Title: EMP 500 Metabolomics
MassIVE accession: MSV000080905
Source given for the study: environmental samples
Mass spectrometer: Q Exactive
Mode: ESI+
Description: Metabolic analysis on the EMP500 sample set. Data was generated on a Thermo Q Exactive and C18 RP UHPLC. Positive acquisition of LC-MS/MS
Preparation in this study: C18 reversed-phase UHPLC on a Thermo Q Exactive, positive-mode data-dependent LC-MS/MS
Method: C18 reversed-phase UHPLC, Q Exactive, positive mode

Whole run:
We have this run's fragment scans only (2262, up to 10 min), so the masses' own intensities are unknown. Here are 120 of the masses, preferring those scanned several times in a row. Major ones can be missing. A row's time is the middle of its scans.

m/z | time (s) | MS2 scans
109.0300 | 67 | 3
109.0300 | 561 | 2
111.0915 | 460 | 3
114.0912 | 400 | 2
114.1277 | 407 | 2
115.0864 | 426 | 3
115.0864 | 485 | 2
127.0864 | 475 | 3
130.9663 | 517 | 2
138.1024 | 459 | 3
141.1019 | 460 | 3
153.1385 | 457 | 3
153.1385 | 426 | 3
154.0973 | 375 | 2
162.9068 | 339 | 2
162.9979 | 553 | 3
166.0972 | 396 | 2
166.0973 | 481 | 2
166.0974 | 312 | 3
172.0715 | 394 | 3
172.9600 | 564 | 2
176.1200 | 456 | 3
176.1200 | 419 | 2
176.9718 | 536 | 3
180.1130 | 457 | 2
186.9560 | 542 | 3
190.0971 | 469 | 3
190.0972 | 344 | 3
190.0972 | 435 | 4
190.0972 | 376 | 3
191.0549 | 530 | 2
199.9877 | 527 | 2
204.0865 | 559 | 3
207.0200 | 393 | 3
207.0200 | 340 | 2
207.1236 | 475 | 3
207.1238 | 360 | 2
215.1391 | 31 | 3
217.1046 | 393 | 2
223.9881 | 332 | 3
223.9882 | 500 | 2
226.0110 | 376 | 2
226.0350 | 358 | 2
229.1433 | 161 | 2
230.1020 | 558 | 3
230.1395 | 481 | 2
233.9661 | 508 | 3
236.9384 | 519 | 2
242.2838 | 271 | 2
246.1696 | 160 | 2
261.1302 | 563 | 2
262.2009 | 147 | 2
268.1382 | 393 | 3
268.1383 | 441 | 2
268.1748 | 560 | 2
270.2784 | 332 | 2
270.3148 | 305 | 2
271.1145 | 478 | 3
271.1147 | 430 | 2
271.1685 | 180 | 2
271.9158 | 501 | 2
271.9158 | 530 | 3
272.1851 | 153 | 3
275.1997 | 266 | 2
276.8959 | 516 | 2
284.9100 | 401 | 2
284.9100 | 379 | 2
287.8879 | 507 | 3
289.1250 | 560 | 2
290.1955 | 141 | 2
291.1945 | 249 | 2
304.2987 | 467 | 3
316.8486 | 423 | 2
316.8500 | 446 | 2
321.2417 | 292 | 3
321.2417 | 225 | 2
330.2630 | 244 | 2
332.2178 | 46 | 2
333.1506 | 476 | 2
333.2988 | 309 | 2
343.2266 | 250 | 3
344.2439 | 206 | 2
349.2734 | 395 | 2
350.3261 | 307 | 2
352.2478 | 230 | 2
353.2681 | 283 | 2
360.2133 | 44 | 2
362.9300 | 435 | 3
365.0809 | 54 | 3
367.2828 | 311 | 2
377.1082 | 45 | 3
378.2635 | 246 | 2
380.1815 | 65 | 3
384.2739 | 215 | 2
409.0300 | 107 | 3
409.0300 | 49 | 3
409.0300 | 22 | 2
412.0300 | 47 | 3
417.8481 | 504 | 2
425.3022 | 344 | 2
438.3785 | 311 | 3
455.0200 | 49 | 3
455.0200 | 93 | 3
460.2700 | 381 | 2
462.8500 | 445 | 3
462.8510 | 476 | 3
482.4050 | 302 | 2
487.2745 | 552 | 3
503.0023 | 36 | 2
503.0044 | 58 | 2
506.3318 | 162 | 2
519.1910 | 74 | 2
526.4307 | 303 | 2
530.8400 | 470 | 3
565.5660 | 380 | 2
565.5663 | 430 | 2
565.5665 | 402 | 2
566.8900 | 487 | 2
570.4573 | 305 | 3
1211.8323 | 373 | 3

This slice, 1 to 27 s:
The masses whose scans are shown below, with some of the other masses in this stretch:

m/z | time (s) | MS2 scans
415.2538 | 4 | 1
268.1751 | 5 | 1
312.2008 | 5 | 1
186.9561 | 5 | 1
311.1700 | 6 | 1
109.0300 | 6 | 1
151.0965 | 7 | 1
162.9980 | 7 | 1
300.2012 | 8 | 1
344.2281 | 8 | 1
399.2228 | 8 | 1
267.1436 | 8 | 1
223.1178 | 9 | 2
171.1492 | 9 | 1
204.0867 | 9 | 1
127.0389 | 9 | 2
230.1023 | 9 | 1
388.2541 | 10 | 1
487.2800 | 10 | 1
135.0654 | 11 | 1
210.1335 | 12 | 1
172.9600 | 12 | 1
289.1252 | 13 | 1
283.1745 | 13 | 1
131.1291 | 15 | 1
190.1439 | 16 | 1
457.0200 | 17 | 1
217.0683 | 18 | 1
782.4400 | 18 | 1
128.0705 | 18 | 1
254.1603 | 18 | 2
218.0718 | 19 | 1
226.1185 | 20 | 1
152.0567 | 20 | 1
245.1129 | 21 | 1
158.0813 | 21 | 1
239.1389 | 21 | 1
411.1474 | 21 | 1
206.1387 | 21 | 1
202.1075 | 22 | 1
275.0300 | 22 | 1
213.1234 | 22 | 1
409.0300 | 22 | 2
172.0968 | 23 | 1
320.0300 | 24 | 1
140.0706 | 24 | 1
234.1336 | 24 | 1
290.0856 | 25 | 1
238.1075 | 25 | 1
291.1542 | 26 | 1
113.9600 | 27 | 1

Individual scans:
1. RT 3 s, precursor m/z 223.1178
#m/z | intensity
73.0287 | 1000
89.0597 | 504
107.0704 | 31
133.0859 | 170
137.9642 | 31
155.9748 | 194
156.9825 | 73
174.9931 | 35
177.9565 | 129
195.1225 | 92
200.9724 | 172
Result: Ion C9H19O6+, likely [M+H]+ of C9H18O6; structure open. Estimated probability 0.93.
Assigned peaks: 195.1225: C8H19O5+ (loss of CO); 133.0859: C6H13O3+ (loss of C3H6O3); 89.0597: C4H9O2+; 73.0287: C3H5O2+
Structure candidates for C9H18O6 [M+H]+, most likely first: 2-[2-[2-(2-hydroxyethoxy)ethoxy]ethoxy]ethyl formate, O=COCCOCCOCCOCCO 0.62; not listed 0.38

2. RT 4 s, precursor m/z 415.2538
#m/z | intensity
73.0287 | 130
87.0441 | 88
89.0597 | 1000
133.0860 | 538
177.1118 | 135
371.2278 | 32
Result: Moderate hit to Nonaethylene glycol, OCCOCCOCCOCCOCCOCCOCCOCCOCCO; C18H38O10 as [M+H]+. The formula is firmer than the structure.
Assigned peaks: 371.2278: C16H35O9+ (loss of C2H4O); 177.1118: C8H17O4+; 133.0860: C6H13O3+; 89.0597: C4H9O2+; 87.0441: C4H7O2+

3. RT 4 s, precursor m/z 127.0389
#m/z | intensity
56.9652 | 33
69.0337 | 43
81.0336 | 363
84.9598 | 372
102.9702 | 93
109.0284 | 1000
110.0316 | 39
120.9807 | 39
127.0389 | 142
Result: The ion is C6H7O3+. Estimated probability 1.00.
Assigned peaks: 127.0389: precursor; 109.0284: C6H5O2+ (loss of H2O); 81.0336: C5H5O+ (loss of CH2O2); 69.0337: C4H5O+ (loss of C2H2O2)

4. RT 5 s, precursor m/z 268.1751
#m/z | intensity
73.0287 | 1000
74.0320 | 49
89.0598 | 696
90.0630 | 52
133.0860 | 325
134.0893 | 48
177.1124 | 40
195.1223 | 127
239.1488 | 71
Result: Ion C11H26NO6+, likely [M+NH4]+ of C11H22O6; structure open. Estimated probability 0.99.
Assigned peaks: 239.1488: C10H23O6+ (loss of CH3N); 195.1223: C8H19O5+ (loss of C3H7NO); 177.1124: C8H17O4+ (loss of C3H9NO2); 133.0860: C6H13O3+; 89.0598: C4H9O2+; 73.0287: C3H5O2+
Structure candidates for C11H22O6 [M+NH4]+, most likely first: CCOCCOCCOCCOCCOC=O (in silico) 0.10; 3-[2-[2-[2-(2-hydroxyethoxy)ethoxy]ethoxy]ethoxy]propanal, O=CCCOCCOCCOCCOCCO 0.09; 2-[2-[2-[2-(oxiran-2-ylmethoxy)ethoxy]ethoxy]ethoxy]ethanol, OCCOCCOCCOCCOCC1CO1 0.04; not listed 0.77

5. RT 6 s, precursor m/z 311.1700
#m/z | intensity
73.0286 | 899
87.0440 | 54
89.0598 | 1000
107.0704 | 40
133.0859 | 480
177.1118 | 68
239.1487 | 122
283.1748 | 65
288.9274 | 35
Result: Ion C13H27O8+, likely [M+H]+ of C13H26O8; structure open. Estimated probability 0.98.
Assigned peaks: 283.1748: C12H27O7+ (loss of CO); 239.1487: C10H23O6+ (loss of C3H4O2); 177.1118: C8H17O4+; 133.0859: C6H13O3+; 89.0598: C4H9O2+; 87.0440: C4H7O2+; 73.0286: C3H5O2+
Structure candidates for C13H26O8 [M+H]+, most likely first: O=COCCOCCOCCOCCOCCOCCO 0.58; O=C(O)CCOCCOCCOCCOCCOCCO 0.03; not listed 0.39

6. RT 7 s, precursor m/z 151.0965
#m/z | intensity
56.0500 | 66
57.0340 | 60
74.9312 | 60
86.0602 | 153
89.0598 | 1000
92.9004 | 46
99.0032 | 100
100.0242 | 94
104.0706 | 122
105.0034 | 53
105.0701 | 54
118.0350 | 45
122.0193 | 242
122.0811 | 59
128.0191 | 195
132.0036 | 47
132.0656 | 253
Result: Ion C6H15O4+, likely [M+H]+ of C6H14O4; structure open. Estimated probability 0.96.
Assigned peaks: 89.0598: C4H9O2+ (loss of C2H6O2); 57.0340: C3H5O+
Structure candidates for C6H14O4 [M+H]+, most likely first: Triethylene glycol, OCCOCCOCCO 0.56; not listed 0.44

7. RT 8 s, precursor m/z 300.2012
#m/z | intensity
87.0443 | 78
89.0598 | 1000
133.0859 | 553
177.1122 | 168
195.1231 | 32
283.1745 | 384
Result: [M+NH4]+ of C12H26O7: Hexaethylene glycol, OCCOCCOCCOCCOCCOCCO. Estimated probability 0.95. Class: Organooxygen compounds.
Assigned peaks: 283.1745: C12H27O7+ (loss of NH3); 133.0859: C6H13O3+ from *CCOCCOCCO; 89.0598: C4H9O2+ from *CCOCCO; 87.0443: C4H7O2+
Structure candidates for C12H26O7 [M+NH4]+, most likely first: Hexaethylene glycol, OCCOCCOCCOCCOCCOCCO 0.95; not listed 0.05

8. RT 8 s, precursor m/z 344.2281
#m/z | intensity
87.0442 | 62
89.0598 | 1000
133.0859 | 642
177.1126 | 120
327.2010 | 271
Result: [M+NH4]+ of C14H30O8: heptaethylene glycol, OCCOCCOCCOCCOCCOCCOCCO. Estimated probability 0.96.
Assigned peaks: 327.2010: C14H31O8+ (loss of NH3); 177.1126: C8H17O4+ from *CCOCCOCCOCCO; 133.0859: C6H13O3+ from *CCOCCOCCO; 89.0598: C4H9O2+ from *CCOCCO; 87.0442: C4H7O2+
Structure candidates for C14H30O8 [M+NH4]+, most likely first: heptaethylene glycol, OCCOCCOCCOCCOCCOCCOCCO 0.96; not listed 0.04

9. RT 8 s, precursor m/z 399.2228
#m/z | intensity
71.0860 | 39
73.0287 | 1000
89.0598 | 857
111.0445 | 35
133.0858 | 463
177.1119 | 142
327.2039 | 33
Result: Ion C17H35O10+, likely [M+H]+ of C17H34O10; structure open. Estimated probability 0.93.
Assigned peaks: 177.1119: C8H17O4+; 133.0858: C6H13O3+; 89.0598: C4H9O2+; 73.0287: C3H5O2+
Structure candidates for C17H34O10 [M+H]+, most likely first: O=COCCOCCOCCOCCOCCOCCOCCOCCO (in silico) 0.17; O=C(O)CCOCCOCCOCCOCCOCCOCCOCCO 0.15; not listed 0.68

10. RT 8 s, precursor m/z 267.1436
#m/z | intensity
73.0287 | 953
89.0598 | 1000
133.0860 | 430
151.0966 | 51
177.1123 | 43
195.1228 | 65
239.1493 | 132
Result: Ion C11H23O7+, likely [M+H]+ of C11H22O7; structure open. Estimated probability 0.99.
Assigned peaks: 239.1493: C10H23O6+ (loss of CO); 195.1228: C8H19O5+ (loss of C3H4O2); 177.1123: C8H17O4+ (loss of C3H6O3); 151.0966: C6H15O4+; 133.0860: C6H13O3+; 89.0598: C4H9O2+; 73.0287: C3H5O2+
Structure candidates for C11H22O7 [M+H]+, most likely first: O=COCCOCCOCCOCCOCCO (in silico) 0.22; not listed 0.78

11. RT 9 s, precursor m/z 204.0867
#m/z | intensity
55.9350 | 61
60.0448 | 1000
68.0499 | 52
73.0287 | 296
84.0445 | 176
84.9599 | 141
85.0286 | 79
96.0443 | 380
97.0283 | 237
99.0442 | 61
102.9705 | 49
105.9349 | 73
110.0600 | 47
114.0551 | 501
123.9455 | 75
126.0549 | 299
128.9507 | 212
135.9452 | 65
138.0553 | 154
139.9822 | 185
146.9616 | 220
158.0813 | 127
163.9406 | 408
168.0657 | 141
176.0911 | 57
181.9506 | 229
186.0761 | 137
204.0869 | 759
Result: The ion is C8H14NO5+. Estimated probability 0.99.
Assigned peaks: 204.0869: precursor; 186.0761: C8H12NO4+ (loss of H2O); 176.0911: C7H14NO4+ (loss of CO); 168.0657: C8H10NO3+ (loss of 2 H2O); 158.0813: C7H12NO3+ (loss of CH2O2); 138.0553: C7H8NO2+; 126.0549: C6H8NO2+ (loss of C2H6O3); 114.0551: C5H8NO2+ (loss of C3H6O3); 110.0600: C6H8NO+ (loss of C2H6O4); 99.0442: C5H7O2+; 97.0283: C5H5O2+; 96.0443: C5H6NO+; 85.0286: C4H5O2+; 84.0445: C4H6NO+; 73.0287: C3H5O2+; 68.0499: C4H6N+; 60.0448: C2H6NO+
Structure candidates, most likely first: CC(=O)NC1C(O)C(O)OC(CO)C1O as [M+H-H2O]+ 0.07; CC(=O)NC1C(O)C2COC(O2)C1O as [M+H]+ 0.06; not listed 0.87

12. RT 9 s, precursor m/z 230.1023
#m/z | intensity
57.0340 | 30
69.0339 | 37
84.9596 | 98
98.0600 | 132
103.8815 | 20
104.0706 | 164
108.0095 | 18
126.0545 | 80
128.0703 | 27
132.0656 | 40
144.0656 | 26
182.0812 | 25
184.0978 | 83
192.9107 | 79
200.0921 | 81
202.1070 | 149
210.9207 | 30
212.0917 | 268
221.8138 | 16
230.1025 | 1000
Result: Ion formula probably C10H16NO5+. Estimated probability 0.77.
Assigned peaks: 230.1025: precursor; 212.0917: C10H14NO4+ (loss of H2O); 202.1070: C9H16NO4+ (loss of CO); 200.0921: C9H14NO4+ (loss of CH2O); 182.0812: C9H12NO3+ (loss of CH4O2); 144.0656: C6H10NO3+ (loss of C4H6O2); 132.0656: C5H10NO3+ (loss of C5H6O2); 128.0703: C6H10NO2+; 126.0545: C6H8NO2+; 104.0706: C4H10NO2+; 98.0600: C5H8NO+; 69.0339: C4H5O+; 57.0340: C3H5O+

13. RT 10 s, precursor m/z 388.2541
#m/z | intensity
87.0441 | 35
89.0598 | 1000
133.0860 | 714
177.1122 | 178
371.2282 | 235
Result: [M+NH4]+ of C16H34O9: Octaethylene glycol, OCCOCCOCCOCCOCCOCCOCCOCCO. Estimated probability 0.90.
Assigned peaks: 371.2282: C16H35O9+ (loss of NH3); 177.1122: C8H17O4+ from *CCOCCOCCOCCO; 133.0860: C6H13O3+ from *CCOCCOCCO; 89.0598: C4H9O2+ from *CCOCCO
Structure candidates for C16H34O9 [M+NH4]+, most likely first: Octaethylene glycol, OCCOCCOCCOCCOCCOCCOCCOCCO 0.90; not listed 0.10

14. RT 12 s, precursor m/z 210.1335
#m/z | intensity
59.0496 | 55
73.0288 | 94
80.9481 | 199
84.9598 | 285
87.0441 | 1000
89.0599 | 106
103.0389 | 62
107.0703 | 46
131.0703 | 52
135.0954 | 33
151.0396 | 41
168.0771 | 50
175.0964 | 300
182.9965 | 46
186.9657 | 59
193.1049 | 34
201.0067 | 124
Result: Ion C8H20NO5+, likely [M+NH4]+ of C8H16O5; structure open. Estimated probability 0.98.
Assigned peaks: 175.0964: C8H15O4+ (loss of H2O + NH3); 131.0703: C6H11O3+; 107.0703: C4H11O3+; 103.0389: C4H7O3+; 89.0599: C4H9O2+; 87.0441: C4H7O2+; 73.0288: C3H5O2+; 59.0496: C3H7O+
Structure candidates for C8H16O5 [M+NH4]+, most likely first: 2-[2-[2-(2-hydroxyethoxy)ethoxy]ethoxy]acetaldehyde, O=CCOCCOCCOCCO 0.09; 2-(2-hydroxyethoxy)ethyl 4-hydroxybutanoate, O=C(CCCO)OCCOCCO 0.09; not listed 0.82

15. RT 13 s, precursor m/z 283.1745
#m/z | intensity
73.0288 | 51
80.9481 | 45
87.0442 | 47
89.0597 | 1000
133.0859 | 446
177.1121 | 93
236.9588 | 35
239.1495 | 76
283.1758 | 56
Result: C12H26O7, seen as [M+H]+. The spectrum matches Hexaethylene glycol, OCCOCCOCCOCCOCCOCCO (MSI level 2).
Assigned peaks: 283.1758: precursor; 239.1495: C10H23O6+ (loss of C2H4O); 177.1121: C8H17O4+ from *CCOCCOCCOCCO; 133.0859: C6H13O3+ from *CCOCCOCCO; 89.0597: C4H9O2+ from *CCOCCO; 87.0442: C4H7O2+

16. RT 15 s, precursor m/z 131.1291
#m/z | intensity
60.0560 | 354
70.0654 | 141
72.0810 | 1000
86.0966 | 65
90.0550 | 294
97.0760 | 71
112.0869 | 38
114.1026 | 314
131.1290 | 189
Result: C5H14N4, seen as [M+H]+. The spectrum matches Agmatine, N=C(N)NCCCCN (MSI level 2).
Assigned peaks: 131.1290: precursor; 114.1026: C5H12N3+ (loss of NH3); 72.0810: C4H10N+ from *CCCCN

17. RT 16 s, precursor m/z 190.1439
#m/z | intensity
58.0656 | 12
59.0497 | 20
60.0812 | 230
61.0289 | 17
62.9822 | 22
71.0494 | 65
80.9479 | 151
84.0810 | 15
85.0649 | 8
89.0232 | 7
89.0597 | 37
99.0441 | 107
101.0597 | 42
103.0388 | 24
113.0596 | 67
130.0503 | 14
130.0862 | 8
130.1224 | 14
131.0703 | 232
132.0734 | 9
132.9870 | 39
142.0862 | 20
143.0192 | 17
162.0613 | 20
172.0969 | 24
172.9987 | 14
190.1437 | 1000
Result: The ion is C9H20NO3+. Estimated probability 1.00.
Assigned peaks: 190.1437: precursor; 142.0862: C7H12NO2+; 131.0703: C6H11O3+ (loss of C3H9N); 130.1224: C7H16NO+ (loss of C2H4O2); 113.0596: C6H9O2+; 103.0388: C4H7O3+ (loss of C5H13N); 101.0597: C5H9O2+ (loss of C4H11NO); 99.0441: C5H7O2+; 89.0597: C4H9O2+; 84.0810: C5H10N+; 71.0494: C4H7O+; 61.0289: C2H5O2+; 60.0812: C3H10N+; 59.0497: C3H7O+; 58.0656: C3H8N+
Structure candidates for C9H20NO3 [M]+, most likely first: COC(=O)CCC(O)C[N+](C)(C)C (in silico) 0.09; COC(=O)CC(O)CC[N+](C)(C)C (in silico) 0.06; not listed 0.85

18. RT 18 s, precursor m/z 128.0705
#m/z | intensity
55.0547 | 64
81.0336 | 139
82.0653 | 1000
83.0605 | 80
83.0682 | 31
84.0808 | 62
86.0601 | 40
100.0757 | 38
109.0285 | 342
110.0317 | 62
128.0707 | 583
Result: The ion is C6H10NO2+. Estimated probability 0.98.
Assigned peaks: 128.0707: precursor; 86.0601: C4H8NO+ (loss of C2H2O); 84.0808: C5H10N+ (loss of CO2); 82.0653: C5H8N+ (loss of CH2O2); 81.0336: C5H5O+ (loss of CH5NO); 55.0547: C4H7+ (loss of C2H3NO2)

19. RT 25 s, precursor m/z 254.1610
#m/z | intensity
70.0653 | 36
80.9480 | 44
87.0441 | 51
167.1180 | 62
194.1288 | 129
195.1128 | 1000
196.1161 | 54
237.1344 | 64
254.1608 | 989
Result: Tentatively Verpacamide A, NC(N)=NCCCC1NC(=O)C2CCCN2C1=O or a related isomer (C11H19N5O2, [M+H]+). Estimated probability 0.59.
Assigned peaks: 254.1608: precursor; 237.1344: C11H17N4O2+ (loss of NH3); 195.1128: C10H15N2O2+ (loss of CH5N3); 194.1288: C10H16N3O+ (loss of CH4N2O); 167.1180: C9H15N2O+ (loss of C2H5N3O); 87.0441: C4H7O2+

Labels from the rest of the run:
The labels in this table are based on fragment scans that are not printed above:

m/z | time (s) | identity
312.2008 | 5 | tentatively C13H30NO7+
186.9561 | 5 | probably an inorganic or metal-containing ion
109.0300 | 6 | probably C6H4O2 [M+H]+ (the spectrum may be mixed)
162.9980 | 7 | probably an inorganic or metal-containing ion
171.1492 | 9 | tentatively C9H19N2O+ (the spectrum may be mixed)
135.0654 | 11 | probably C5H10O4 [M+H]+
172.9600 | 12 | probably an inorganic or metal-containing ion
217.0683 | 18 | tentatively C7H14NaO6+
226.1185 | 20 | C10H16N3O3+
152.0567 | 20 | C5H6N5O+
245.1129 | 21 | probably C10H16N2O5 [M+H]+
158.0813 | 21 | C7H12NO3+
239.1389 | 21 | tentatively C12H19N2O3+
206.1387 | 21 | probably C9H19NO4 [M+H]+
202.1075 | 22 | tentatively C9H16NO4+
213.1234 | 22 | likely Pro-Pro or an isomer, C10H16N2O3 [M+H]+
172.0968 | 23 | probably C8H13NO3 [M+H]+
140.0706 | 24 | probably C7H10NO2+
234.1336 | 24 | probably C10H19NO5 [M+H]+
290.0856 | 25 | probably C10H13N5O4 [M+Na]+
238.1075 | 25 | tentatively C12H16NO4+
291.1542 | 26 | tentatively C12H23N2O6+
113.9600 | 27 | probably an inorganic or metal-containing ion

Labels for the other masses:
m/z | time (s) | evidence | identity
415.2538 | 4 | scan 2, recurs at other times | tentatively Nonaethylene glycol or an isomer, C18H38O10 [M+H]+, usually a lab contaminant (perhaps background, or a peak's tail)
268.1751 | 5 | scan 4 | probably C11H22O6 [M+NH4]+
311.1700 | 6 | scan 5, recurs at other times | probably C13H26O8 [M+H]+ (perhaps background, or a peak's tail)
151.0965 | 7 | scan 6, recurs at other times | probably C6H14O4 [M+H]+ (perhaps background, or a peak's tail)
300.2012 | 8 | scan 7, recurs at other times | Hexaethylene glycol, C12H26O7 [M+NH4]+, usually a lab contaminant (perhaps background, or a peak's tail)
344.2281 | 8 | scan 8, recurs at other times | heptaethylene glycol, C14H30O8 [M+NH4]+, usually a lab contaminant (perhaps background, or a peak's tail)
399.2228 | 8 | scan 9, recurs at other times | probably C17H34O10 [M+H]+ (perhaps background, or a peak's tail)
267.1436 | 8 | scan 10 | probably C11H22O7 [M+H]+
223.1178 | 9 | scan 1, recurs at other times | probably C9H18O6 [M+H]+ (perhaps background, or a peak's tail)
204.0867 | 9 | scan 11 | C8H14NO5+
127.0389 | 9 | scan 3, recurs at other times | C6H7O3+ (perhaps background, or a peak's tail)
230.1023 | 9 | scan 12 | tentatively C10H16NO5+
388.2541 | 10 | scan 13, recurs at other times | Octaethylene glycol, C16H34O9 [M+NH4]+, usually a lab contaminant (perhaps background, or a peak's tail)
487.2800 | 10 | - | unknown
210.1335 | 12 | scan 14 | probably C8H16O5 [M+NH4]+
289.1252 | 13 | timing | probably [M+Na]+ of the molecule that gives 267.1436 (C11H22O7)
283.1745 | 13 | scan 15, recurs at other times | putatively Hexaethylene glycol, C12H26O7 [M+H]+, usually a lab contaminant (perhaps background, or a peak's tail)
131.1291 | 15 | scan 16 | putatively Agmatine, C5H14N4 [M+H]+
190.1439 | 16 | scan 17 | C9H20NO3+
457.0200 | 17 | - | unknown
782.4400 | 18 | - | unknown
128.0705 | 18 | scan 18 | C6H10NO2+
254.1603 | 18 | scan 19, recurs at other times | tentatively Verpacamide A or an isomer, C11H19N5O2 [M+H]+ (perhaps background, or a peak's tail)
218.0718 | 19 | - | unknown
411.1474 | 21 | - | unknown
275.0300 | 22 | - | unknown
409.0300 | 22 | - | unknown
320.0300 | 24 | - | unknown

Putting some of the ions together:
- At 8 s, 2 masses probably come from one molecule, C11H22O7: 267.1436 [M+H]+ and 289.1252 [M+Na]+.